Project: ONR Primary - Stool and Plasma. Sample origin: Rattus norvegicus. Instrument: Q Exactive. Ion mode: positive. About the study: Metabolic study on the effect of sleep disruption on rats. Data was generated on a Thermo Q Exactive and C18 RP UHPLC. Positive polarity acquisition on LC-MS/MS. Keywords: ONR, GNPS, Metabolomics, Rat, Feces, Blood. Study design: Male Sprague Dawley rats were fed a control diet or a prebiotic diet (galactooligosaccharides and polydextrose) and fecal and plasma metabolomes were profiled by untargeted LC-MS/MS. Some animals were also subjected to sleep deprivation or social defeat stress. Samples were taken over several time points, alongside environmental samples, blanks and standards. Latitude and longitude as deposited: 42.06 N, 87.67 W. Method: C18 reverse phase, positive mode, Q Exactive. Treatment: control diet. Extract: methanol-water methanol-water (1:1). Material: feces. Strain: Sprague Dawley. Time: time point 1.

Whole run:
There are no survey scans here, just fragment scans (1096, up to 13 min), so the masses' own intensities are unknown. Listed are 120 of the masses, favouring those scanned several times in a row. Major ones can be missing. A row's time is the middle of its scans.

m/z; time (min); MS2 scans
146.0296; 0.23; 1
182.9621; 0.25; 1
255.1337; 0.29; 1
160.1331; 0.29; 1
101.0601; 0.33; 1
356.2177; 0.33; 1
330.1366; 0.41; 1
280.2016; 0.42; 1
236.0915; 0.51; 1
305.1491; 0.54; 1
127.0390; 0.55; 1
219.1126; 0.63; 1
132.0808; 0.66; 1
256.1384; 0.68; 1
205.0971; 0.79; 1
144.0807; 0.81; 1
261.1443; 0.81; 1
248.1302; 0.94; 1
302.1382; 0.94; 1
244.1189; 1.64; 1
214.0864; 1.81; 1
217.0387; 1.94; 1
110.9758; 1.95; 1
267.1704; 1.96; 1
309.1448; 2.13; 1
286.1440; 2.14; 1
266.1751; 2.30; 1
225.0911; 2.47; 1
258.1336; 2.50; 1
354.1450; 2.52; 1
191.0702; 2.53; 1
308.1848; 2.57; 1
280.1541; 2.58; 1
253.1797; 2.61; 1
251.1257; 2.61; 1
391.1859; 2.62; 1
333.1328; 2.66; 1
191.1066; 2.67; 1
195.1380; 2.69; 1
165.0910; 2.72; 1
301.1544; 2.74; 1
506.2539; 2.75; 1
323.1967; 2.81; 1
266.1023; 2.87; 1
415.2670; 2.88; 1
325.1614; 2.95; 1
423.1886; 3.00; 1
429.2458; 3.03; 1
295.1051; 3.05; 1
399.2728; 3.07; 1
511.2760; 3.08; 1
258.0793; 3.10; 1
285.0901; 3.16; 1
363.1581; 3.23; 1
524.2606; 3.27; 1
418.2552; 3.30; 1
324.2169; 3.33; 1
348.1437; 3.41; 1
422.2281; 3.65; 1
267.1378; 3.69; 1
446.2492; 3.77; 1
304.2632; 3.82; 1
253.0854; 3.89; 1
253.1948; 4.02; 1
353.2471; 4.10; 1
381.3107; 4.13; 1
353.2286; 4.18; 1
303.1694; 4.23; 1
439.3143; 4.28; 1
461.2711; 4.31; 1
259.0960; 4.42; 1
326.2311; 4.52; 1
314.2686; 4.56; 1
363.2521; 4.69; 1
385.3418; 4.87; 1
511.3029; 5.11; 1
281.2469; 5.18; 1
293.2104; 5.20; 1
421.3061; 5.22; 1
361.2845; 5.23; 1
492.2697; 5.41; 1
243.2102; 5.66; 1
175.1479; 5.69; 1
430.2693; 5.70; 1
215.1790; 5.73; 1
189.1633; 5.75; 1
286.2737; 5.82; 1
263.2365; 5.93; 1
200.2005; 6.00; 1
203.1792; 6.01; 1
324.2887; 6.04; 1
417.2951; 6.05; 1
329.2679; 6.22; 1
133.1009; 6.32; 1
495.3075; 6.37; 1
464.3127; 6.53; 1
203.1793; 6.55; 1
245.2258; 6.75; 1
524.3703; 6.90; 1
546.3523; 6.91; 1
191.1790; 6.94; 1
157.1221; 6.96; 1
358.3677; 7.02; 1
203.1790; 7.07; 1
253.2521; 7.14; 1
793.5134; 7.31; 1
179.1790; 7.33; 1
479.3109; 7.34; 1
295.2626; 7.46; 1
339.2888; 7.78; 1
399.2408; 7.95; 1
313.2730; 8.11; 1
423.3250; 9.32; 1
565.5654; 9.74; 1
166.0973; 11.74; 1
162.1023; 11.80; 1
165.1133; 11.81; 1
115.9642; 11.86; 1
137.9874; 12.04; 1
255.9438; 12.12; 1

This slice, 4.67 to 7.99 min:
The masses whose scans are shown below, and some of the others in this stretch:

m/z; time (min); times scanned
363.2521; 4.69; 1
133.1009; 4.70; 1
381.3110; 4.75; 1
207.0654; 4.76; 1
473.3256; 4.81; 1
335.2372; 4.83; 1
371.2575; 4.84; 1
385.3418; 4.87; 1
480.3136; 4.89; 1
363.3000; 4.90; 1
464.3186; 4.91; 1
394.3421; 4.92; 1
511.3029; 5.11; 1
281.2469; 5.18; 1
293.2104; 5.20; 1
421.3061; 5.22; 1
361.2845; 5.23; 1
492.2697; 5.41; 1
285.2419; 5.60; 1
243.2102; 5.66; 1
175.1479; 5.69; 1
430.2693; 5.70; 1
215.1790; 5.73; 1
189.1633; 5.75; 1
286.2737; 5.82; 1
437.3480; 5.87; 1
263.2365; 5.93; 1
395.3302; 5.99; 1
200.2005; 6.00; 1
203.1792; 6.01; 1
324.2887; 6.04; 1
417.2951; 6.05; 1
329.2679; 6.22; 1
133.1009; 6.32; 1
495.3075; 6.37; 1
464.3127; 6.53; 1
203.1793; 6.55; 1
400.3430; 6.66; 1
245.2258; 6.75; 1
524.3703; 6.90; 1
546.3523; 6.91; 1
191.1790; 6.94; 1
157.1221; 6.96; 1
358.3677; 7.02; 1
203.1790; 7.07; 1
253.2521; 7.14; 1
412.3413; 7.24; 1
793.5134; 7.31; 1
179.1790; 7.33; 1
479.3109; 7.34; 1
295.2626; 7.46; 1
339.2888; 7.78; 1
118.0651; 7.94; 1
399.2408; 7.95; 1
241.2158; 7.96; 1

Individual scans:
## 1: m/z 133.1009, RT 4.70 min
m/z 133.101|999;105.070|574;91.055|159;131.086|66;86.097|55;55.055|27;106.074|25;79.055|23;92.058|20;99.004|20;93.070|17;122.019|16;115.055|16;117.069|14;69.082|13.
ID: Composition C10H13+; not identified further.
Fragment ions:
- 133.101 precursor
- 105.070 C8H9+ loss of C2H4
- 91.055 C7H7+ loss of C3H6
- 79.055 C6H7+ loss of C4H6
- 55.055 C4H7+ loss of C6H6

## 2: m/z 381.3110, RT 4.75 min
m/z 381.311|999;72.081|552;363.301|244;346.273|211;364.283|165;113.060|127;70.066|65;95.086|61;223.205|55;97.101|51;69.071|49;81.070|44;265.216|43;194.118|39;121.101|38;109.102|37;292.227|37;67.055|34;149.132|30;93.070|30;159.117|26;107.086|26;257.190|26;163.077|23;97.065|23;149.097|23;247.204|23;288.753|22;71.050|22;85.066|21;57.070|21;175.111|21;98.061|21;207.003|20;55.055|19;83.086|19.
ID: Composition C22H41N2O3+; not identified further.
Fragment ions:
- 381.311 precursor
- 363.301 C22H39N2O2+ loss of H2O
- 292.227 C18H30NO2+ loss of C4H11NO
- 265.216 C17H29O2+ loss of C5H12N2O
- 194.118 C11H16NO2+ loss of C11H25NO
- 163.077 C10H11O2+
- 159.117 C12H15+
- 149.132 C11H17+
- 149.097 C10H13O+
- 121.101 C9H13+
- 113.060 C6H9O2+
- 109.102 C8H13+
- 107.086 C8H11+
- 97.101 C7H13+
- 97.065 C6H9O+
- 95.086 C7H11+
- 93.070 C7H9+
- 81.070 C6H9+
- 72.081 C4H10N+
- 70.066 C4H8N+
- 69.071 C5H9+
- 67.055 C5H7+

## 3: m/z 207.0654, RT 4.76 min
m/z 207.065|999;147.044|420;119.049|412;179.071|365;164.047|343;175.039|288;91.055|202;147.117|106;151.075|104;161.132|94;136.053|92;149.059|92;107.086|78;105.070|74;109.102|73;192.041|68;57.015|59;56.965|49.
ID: Composition C11H11O4+; not identified further.
Fragment ions:
- 207.065 precursor
- 192.041 C10H8O4+•
- 179.071 C10H11O3+ loss of CO
- 175.039 C10H7O3+ loss of CH4O
- 164.047 C9H8O3+•
- 151.075 C9H11O2+ loss of C2O2
- 149.059 C9H9O2+ loss of C2H2O2
- 147.044 C9H7O2+ loss of C2H4O2
- 136.053 C8H8O2+•
- 119.049 C8H7O+ loss of C3H4O3
- 107.086 C8H11+ loss of C3O4
- 105.070 C8H9+ loss of C3H2O4
- 91.055 C7H7+ loss of C4H4O4

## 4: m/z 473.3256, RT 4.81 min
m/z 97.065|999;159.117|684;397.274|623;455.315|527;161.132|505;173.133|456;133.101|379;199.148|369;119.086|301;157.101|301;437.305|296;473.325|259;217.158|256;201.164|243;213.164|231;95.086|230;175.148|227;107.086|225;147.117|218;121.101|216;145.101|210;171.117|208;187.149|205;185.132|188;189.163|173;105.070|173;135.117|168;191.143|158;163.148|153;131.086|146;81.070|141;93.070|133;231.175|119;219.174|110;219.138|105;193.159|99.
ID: Level 3: related to the [M+H-H2O]+ ion of Asiatic Acid, CC1CCC2(C(=O)O)CCC3(C)C(=CCC4C5(C)CC(O)C(O)C(C)(CO)C5CCC43C)C2C1C, with +O -CH2 (+1.9793 Da). That gives C29H45O5+. Treat the relationship as a lead only.
Fragment ions:
- 473.325 precursor
- 455.315 C29H43O4+ loss of H2O
- 437.305 C29H41O3+ loss of 2 H2O
- 219.174 C15H23O+
- 217.158 C15H21O+
- 213.164 C16H21+
- 201.164 C15H21+
- 199.148 C15H19+
- 193.159 C13H21O+
- 191.143 C13H19O+
- 189.163 C14H21+
- 187.149 C14H19+
- 175.148 C13H19+
- 173.133 C13H17+
- 171.117 C13H15+
- 163.148 C12H19+
- 161.132 C12H17+
- 159.117 C12H15+
- 157.101 C12H13+
- 147.117 C11H15+
- 145.101 C11H13+
- 135.117 C10H15+
- 133.101 C10H13+
- 131.086 C10H11+
- 121.101 C9H13+
- 119.086 C9H11+
- 107.086 C8H11+
- 105.070 C8H9+
- 97.065 C6H9O+
- 95.086 C7H11+
- 93.070 C7H9+
- 81.070 C6H9+

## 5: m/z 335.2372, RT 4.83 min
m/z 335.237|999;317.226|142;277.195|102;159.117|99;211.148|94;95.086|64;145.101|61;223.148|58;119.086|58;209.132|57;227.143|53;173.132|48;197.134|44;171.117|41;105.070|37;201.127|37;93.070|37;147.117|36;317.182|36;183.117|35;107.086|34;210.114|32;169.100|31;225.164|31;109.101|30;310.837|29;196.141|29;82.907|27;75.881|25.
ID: Composition C24H31O+; not identified further. Possibly formed in the source.
Fragment ions:
- 335.237 precursor
- 317.226 C24H29+ loss of H2O
- 277.195 C21H25+ loss of C3H6O
- 227.143 C16H19O+ loss of C8H12
- 225.164 C17H21+ loss of C7H10O
- 211.148 C16H19+ loss of C8H12O
- 209.132 C16H17+ loss of C8H14O
- 201.127 C14H17O+ loss of C10H14
- 183.117 C14H15+ loss of C10H16O
- 173.132 C13H17+ loss of C11H14O
- 171.117 C13H15+ loss of C11H16O
- 159.117 C12H15+ loss of C12H16O
- 147.117 C11H15+ loss of C13H16O
- 145.101 C11H13+ loss of C13H18O
- 119.086 C9H11+
- 109.101 C8H13+
- 107.086 C8H11+
- 105.070 C8H9+
- 95.086 C7H11+
- 93.070 C7H9+

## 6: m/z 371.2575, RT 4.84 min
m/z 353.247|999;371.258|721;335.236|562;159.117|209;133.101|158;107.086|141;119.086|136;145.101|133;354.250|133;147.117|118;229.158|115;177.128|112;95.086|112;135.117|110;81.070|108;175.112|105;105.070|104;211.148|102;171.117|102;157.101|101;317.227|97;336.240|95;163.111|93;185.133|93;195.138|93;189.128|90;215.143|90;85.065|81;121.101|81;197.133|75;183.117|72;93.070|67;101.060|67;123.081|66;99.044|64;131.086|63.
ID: Composition C24H35O3+; not identified further. Likely class: Steroids and steroid derivatives.
Fragment ions:
- 371.258 precursor
- 353.247 C24H33O2+ loss of H2O
- 335.236 C24H31O+ loss of 2 H2O
- 317.227 C24H29+ loss of 3 H2O
- 215.143 C15H19O+ loss of C9H16O2
- 211.148 C16H19+ loss of C8H16O3
- 197.133 C15H17+ loss of C9H18O3
- 195.138 C12H19O2+ loss of C12H16O
- 189.128 C13H17O+ loss of C11H18O2
- 185.133 C14H17+ loss of C10H18O3
- 183.117 C14H15+ loss of C10H20O3
- 177.128 C12H17O+ loss of C12H18O2
- 175.112 C12H15O+ loss of C12H20O2
- 171.117 C13H15+
- 163.111 C11H15O+
- 159.117 C12H15+
- 157.101 C12H13+
- 147.117 C11H15+
- 145.101 C11H13+
- 135.117 C10H15+
- 133.101 C10H13+
- 131.086 C10H11+
- 123.081 C8H11O+
- 121.101 C9H13+
- 119.086 C9H11+
- 107.086 C8H11+
- 105.070 C8H9+
- 101.060 C5H9O2+
- 99.044 C5H7O2+
- 95.086 C7H11+
- 93.070 C7H9+
- 85.065 C5H9O+
- 81.070 C6H9+

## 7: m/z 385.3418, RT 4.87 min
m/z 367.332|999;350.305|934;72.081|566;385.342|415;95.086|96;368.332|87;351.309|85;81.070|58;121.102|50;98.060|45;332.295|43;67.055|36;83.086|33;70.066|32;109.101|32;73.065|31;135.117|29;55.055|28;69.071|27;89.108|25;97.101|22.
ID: Ion C22H45N2O3+, likely [M+H]+ of C22H44N2O3; structure open.
Fragment ions:
- 385.342 precursor
- 367.332 C22H43N2O2+ loss of H2O
- 350.305 C22H40NO2+ loss of H2O + NH3
- 332.295 C22H38NO+ loss of 2 H2O + NH3
- 121.102 C9H13+
- 98.060 C5H8NO+
- 95.086 C7H11+
- 81.070 C6H9+
- 72.081 C4H10N+

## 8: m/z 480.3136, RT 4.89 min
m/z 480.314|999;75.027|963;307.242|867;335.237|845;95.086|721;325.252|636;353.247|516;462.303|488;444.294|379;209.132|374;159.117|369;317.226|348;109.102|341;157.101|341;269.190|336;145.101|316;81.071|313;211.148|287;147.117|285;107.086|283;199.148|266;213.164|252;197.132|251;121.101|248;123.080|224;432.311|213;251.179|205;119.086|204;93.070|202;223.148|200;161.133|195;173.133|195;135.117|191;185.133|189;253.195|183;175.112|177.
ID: Composition C27H46NO4S+; not identified further. Likely class: Steroids and steroid derivatives.
Fragment ions:
- 480.314 precursor
- 462.303 C27H44NO3S+ loss of H2O
- 444.294 C27H42NO2S+ loss of 2 H2O
- 432.311 C26H42NO4+ loss of CH4S
- 353.247 C24H33O2+
- 335.237 C24H31O+
- 325.252 C23H33O+
- 317.226 C24H29+
- 269.190 C19H25O+
- 253.195 C19H25+
- 251.179 C19H23+
- 223.148 C17H19+
- 213.164 C16H21+
- 211.148 C16H19+
- 209.132 C16H17+
- 199.148 C15H19+
- 197.132 C15H17+
- 185.133 C14H17+
- 175.112 C12H15O+
- 173.133 C13H17+
- 161.133 C12H17+
- 159.117 C12H15+
- 157.101 C12H13+
- 147.117 C11H15+
- 145.101 C11H13+
- 135.117 C10H15+
- 123.080 C8H11O+
- 121.101 C9H13+
- 119.086 C9H11+
- 109.102 C8H13+
- 107.086 C8H11+
- 95.086 C7H11+
- 93.070 C7H9+
- 81.071 C6H9+
- 75.027 C3H7S+

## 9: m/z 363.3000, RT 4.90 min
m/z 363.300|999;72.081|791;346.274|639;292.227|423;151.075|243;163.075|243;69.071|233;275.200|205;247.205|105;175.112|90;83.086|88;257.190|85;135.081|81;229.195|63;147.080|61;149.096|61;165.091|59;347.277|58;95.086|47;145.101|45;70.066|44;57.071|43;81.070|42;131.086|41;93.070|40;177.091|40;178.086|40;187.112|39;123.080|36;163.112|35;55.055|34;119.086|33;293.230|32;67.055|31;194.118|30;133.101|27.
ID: Ion C22H39N2O2+, likely [M+H]+ of C22H38N2O2; structure open.
Fragment ions:
- 363.300 precursor
- 346.274 C22H36NO2+ loss of NH3
- 292.227 C18H30NO2+ loss of C4H9N
- 275.200 C18H27O2+ loss of C4H12N2
- 247.205 C17H27O+ loss of C5H12N2O
- 229.195 C17H25+ loss of C5H14N2O2
- 187.112 C13H15O+
- 178.086 C10H12NO2+ loss of C12H27N
- 177.091 C11H13O2+ loss of C11H26N2
- 175.112 C12H15O+ loss of C10H24N2O
- 165.091 C10H13O2+ loss of C12H26N2
- 163.112 C11H15O+
- 163.075 C10H11O2+
- 151.075 C9H11O2+
- 149.096 C10H13O+
- 147.080 C10H11O+
- 145.101 C11H13+
- 135.081 C9H11O+
- 131.086 C10H11+
- 123.080 C8H11O+
- 119.086 C9H11+
- 95.086 C7H11+
- 93.070 C7H9+
- 83.086 C6H11+
- 81.070 C6H9+
- 72.081 C4H10N+
- 70.066 C4H8N+
- 69.071 C5H9+
- 57.071 C4H9+
- 55.055 C4H7+

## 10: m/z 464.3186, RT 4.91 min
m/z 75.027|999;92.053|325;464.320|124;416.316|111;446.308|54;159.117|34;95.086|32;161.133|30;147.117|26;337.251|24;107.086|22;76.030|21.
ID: Composition C27H46NO3S+; not identified further. Likely class: Steroids and steroid derivatives.
Fragment ions:
- 464.320 precursor
- 446.308 C27H44NO2S+ loss of H2O
- 416.316 C26H42NO3+ loss of CH4S
- 92.053 C3H10NS+
- 75.027 C3H7S+

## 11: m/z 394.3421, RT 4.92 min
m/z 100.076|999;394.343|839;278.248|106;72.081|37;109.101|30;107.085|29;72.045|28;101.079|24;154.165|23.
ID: Ion C23H44N3O2+, likely [M+H]+ of C23H43N3O2; structure open.
Structure candidates for C23H43N3O2 [M+H]+, most likely first:
- CCCCCC=CCC=CCCCC(=O)NCCCCNCCCNC(C)=O (in silico) (15%)
- none of these (85%)
Fragment ions:
- 394.343 precursor
- 278.248 C18H32NO+ loss of C5H12N2O
- 100.076 C5H10NO+

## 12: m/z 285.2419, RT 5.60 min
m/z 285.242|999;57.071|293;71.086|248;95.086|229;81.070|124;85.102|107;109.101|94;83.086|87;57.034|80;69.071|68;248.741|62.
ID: Composition C17H33O3+; not identified further. Likely class: Glycerolipids.
Fragment ions:
- 285.242 precursor
- 109.101 C8H13+ loss of C9H20O3
- 95.086 C7H11+ loss of C10H22O3
- 85.102 C6H13+
- 83.086 C6H11+
- 81.070 C6H9+
- 71.086 C5H11+
- 69.071 C5H9+
- 57.071 C4H9+
- 57.034 C3H5O+

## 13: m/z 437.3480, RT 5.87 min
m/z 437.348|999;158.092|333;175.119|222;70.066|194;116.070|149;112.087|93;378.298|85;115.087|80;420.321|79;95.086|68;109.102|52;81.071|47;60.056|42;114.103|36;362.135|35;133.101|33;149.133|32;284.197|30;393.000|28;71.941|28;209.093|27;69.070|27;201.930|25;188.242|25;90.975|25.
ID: Ion C24H45N4O3+, likely [M+H]+ of C24H44N4O3; structure open. Likely class: Carboxylic acids and derivatives.
Fragment ions:
- 437.348 precursor
- 420.321 C24H42N3O3+ loss of NH3
- 378.298 C21H38N4O2+•
- 284.197 C14H26N3O3+ loss of C10H19N
- 175.119 C6H15N4O2+
- 158.092 C6H12N3O2+
- 149.133 C11H17+
- 133.101 C10H13+
- 116.070 C5H10NO2+
- 115.087 C5H11N2O+
- 114.103 C5H12N3+
- 112.087 C5H10N3+
- 109.102 C8H13+
- 95.086 C7H11+
- 81.071 C6H9+
- 70.066 C4H8N+
- 69.070 C5H9+

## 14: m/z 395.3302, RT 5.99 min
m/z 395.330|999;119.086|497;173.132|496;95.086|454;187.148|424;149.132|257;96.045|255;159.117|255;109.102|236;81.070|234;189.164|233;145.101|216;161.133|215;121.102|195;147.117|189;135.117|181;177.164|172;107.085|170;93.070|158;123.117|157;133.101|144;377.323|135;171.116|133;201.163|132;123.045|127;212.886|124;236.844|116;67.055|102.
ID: Composition C28H43O+; not identified further.
Fragment ions:
- 395.330 precursor
- 189.164 C14H21+
- 187.148 C14H19+
- 177.164 C13H21+
- 173.132 C13H17+
- 161.133 C12H17+
- 159.117 C12H15+
- 149.132 C11H17+
- 147.117 C11H15+
- 145.101 C11H13+
- 135.117 C10H15+
- 133.101 C10H13+
- 123.117 C9H15+
- 121.102 C9H13+
- 119.086 C9H11+
- 109.102 C8H13+
- 107.085 C8H11+
- 95.086 C7H11+
- 93.070 C7H9+
- 81.070 C6H9+
- 67.055 C5H7+

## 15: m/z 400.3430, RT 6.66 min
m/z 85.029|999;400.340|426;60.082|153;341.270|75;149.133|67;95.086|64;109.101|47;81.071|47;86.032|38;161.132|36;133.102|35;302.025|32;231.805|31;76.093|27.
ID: Composition C23H46NO4+; not identified further. Likely class: Fatty Acyls.
Fragment ions:
- 400.340 precursor
- 341.270 C20H37O4+ loss of C3H9N
- 149.133 C11H17+
- 109.101 C8H13+
- 95.086 C7H11+
- 85.029 C4H5O2+
- 81.071 C6H9+
- 60.082 C3H10N+

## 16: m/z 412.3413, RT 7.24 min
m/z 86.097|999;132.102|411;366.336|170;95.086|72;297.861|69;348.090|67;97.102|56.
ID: Composition C24H46NO4+; not identified further. Likely class: Carboxylic acids and derivatives.
Fragment ions:
- 366.336 C23H44NO2+ loss of CH2O2
- 132.102 C6H14NO2+
- 97.102 C7H13+
- 95.086 C7H11+
- 86.097 C5H12N+

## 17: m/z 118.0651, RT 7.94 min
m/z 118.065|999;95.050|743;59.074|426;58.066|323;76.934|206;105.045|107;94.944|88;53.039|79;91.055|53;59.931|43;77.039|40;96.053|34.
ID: Composition C8H8N+; not identified further.

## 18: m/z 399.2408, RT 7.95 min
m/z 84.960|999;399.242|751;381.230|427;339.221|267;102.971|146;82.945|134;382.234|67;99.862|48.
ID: Losses from the precursor: H2O to 381.230, C2H4O2 to 339.221.

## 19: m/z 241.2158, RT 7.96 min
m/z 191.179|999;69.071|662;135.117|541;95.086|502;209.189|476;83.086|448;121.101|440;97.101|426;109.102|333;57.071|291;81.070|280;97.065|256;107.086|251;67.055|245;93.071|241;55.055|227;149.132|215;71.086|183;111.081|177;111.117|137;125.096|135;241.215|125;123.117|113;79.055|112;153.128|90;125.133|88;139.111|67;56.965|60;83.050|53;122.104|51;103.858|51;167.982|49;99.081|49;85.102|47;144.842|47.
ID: Ion C15H29O2+, likely [M+H]+ of C15H28O2; structure open. Likely class: Fatty Acyls.
Fragment ions:
- 241.215 precursor
- 191.179 C14H23+
- 153.128 C10H17O+ loss of C5H12O
- 139.111 C9H15O+ loss of C6H14O
- 125.133 C9H17+ loss of C6H12O2
- 125.096 C8H13O+ loss of C7H16O
- 123.117 C9H15+ loss of C6H14O2
- 121.101 C9H13+
- 111.117 C8H15+ loss of C7H14O2
- 111.081 C7H11O+ loss of C8H18O
- 109.102 C8H13+ loss of C7H16O2
- 107.086 C8H11+
- 99.081 C6H11O+ loss of C9H18O
- 97.101 C7H13+ loss of C8H16O2
- 97.065 C6H9O+ loss of C9H20O
- 95.086 C7H11+ loss of C8H18O2
- 93.071 C7H9+
- 85.102 C6H13+ loss of C9H16O2
- 83.086 C6H11+ loss of C9H18O2
- 83.050 C5H7O+ loss of C10H22O
- 81.070 C6H9+ loss of C9H20O2
- 79.055 C6H7+
- 71.086 C5H11+ loss of C10H18O2
- 69.071 C5H9+ loss of C10H20O2
- 67.055 C5H7+ loss of C10H22O2
- 57.071 C4H9+ loss of C11H20O2
- 55.055 C4H7+ loss of C11H22O2

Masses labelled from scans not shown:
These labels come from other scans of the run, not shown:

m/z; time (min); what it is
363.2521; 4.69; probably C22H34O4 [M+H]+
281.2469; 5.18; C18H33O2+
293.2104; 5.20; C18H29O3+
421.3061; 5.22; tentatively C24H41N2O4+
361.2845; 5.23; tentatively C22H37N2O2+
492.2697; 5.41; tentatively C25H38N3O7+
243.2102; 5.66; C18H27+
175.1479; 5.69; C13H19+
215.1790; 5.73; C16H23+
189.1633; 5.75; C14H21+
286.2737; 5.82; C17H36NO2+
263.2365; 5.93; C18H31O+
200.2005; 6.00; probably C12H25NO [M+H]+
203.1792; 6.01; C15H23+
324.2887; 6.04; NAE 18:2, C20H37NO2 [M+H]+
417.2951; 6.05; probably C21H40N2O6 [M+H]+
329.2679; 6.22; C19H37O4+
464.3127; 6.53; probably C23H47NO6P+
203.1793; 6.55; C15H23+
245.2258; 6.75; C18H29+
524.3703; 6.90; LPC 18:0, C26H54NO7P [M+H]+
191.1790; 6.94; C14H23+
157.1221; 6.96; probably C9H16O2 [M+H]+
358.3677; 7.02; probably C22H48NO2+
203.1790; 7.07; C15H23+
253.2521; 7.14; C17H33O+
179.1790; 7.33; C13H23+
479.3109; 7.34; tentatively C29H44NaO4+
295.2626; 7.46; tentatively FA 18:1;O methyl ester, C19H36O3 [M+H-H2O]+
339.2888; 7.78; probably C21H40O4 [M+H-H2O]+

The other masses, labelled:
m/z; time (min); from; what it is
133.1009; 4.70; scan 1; C10H13+
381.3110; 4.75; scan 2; C22H41N2O3+
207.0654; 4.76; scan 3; C11H11O4+
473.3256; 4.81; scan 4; C29H45O5+
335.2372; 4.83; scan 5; C24H31O+
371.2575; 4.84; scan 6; C24H35O3+
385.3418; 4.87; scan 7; probably C22H44N2O3 [M+H]+
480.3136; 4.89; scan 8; C27H46NO4S+
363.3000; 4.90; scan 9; probably C22H38N2O2 [M+H]+
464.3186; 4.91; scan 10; C27H46NO3S+
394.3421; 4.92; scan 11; probably C23H43N3O2 [M+H]+
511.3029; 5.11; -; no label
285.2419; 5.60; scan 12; C17H33O3+
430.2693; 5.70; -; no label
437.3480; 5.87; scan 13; probably C24H44N4O3 [M+H]+
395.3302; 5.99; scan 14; C28H43O+
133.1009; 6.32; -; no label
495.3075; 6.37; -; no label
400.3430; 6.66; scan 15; C23H46NO4+
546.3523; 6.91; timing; probably [M+Na]+ of the molecule that gives 524.3703 (LPC 18:0)
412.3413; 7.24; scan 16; C24H46NO4+
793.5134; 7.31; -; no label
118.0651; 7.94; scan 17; probably C8H8N+
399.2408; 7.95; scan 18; no label
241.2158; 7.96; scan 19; probably C15H28O2 [M+H]+

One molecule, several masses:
- At 6.90 min, 2 masses probably come from one molecule, LPC 18:0 (C26H54NO7P): 524.3703 [M+H]+ and 546.3523 [M+Na]+.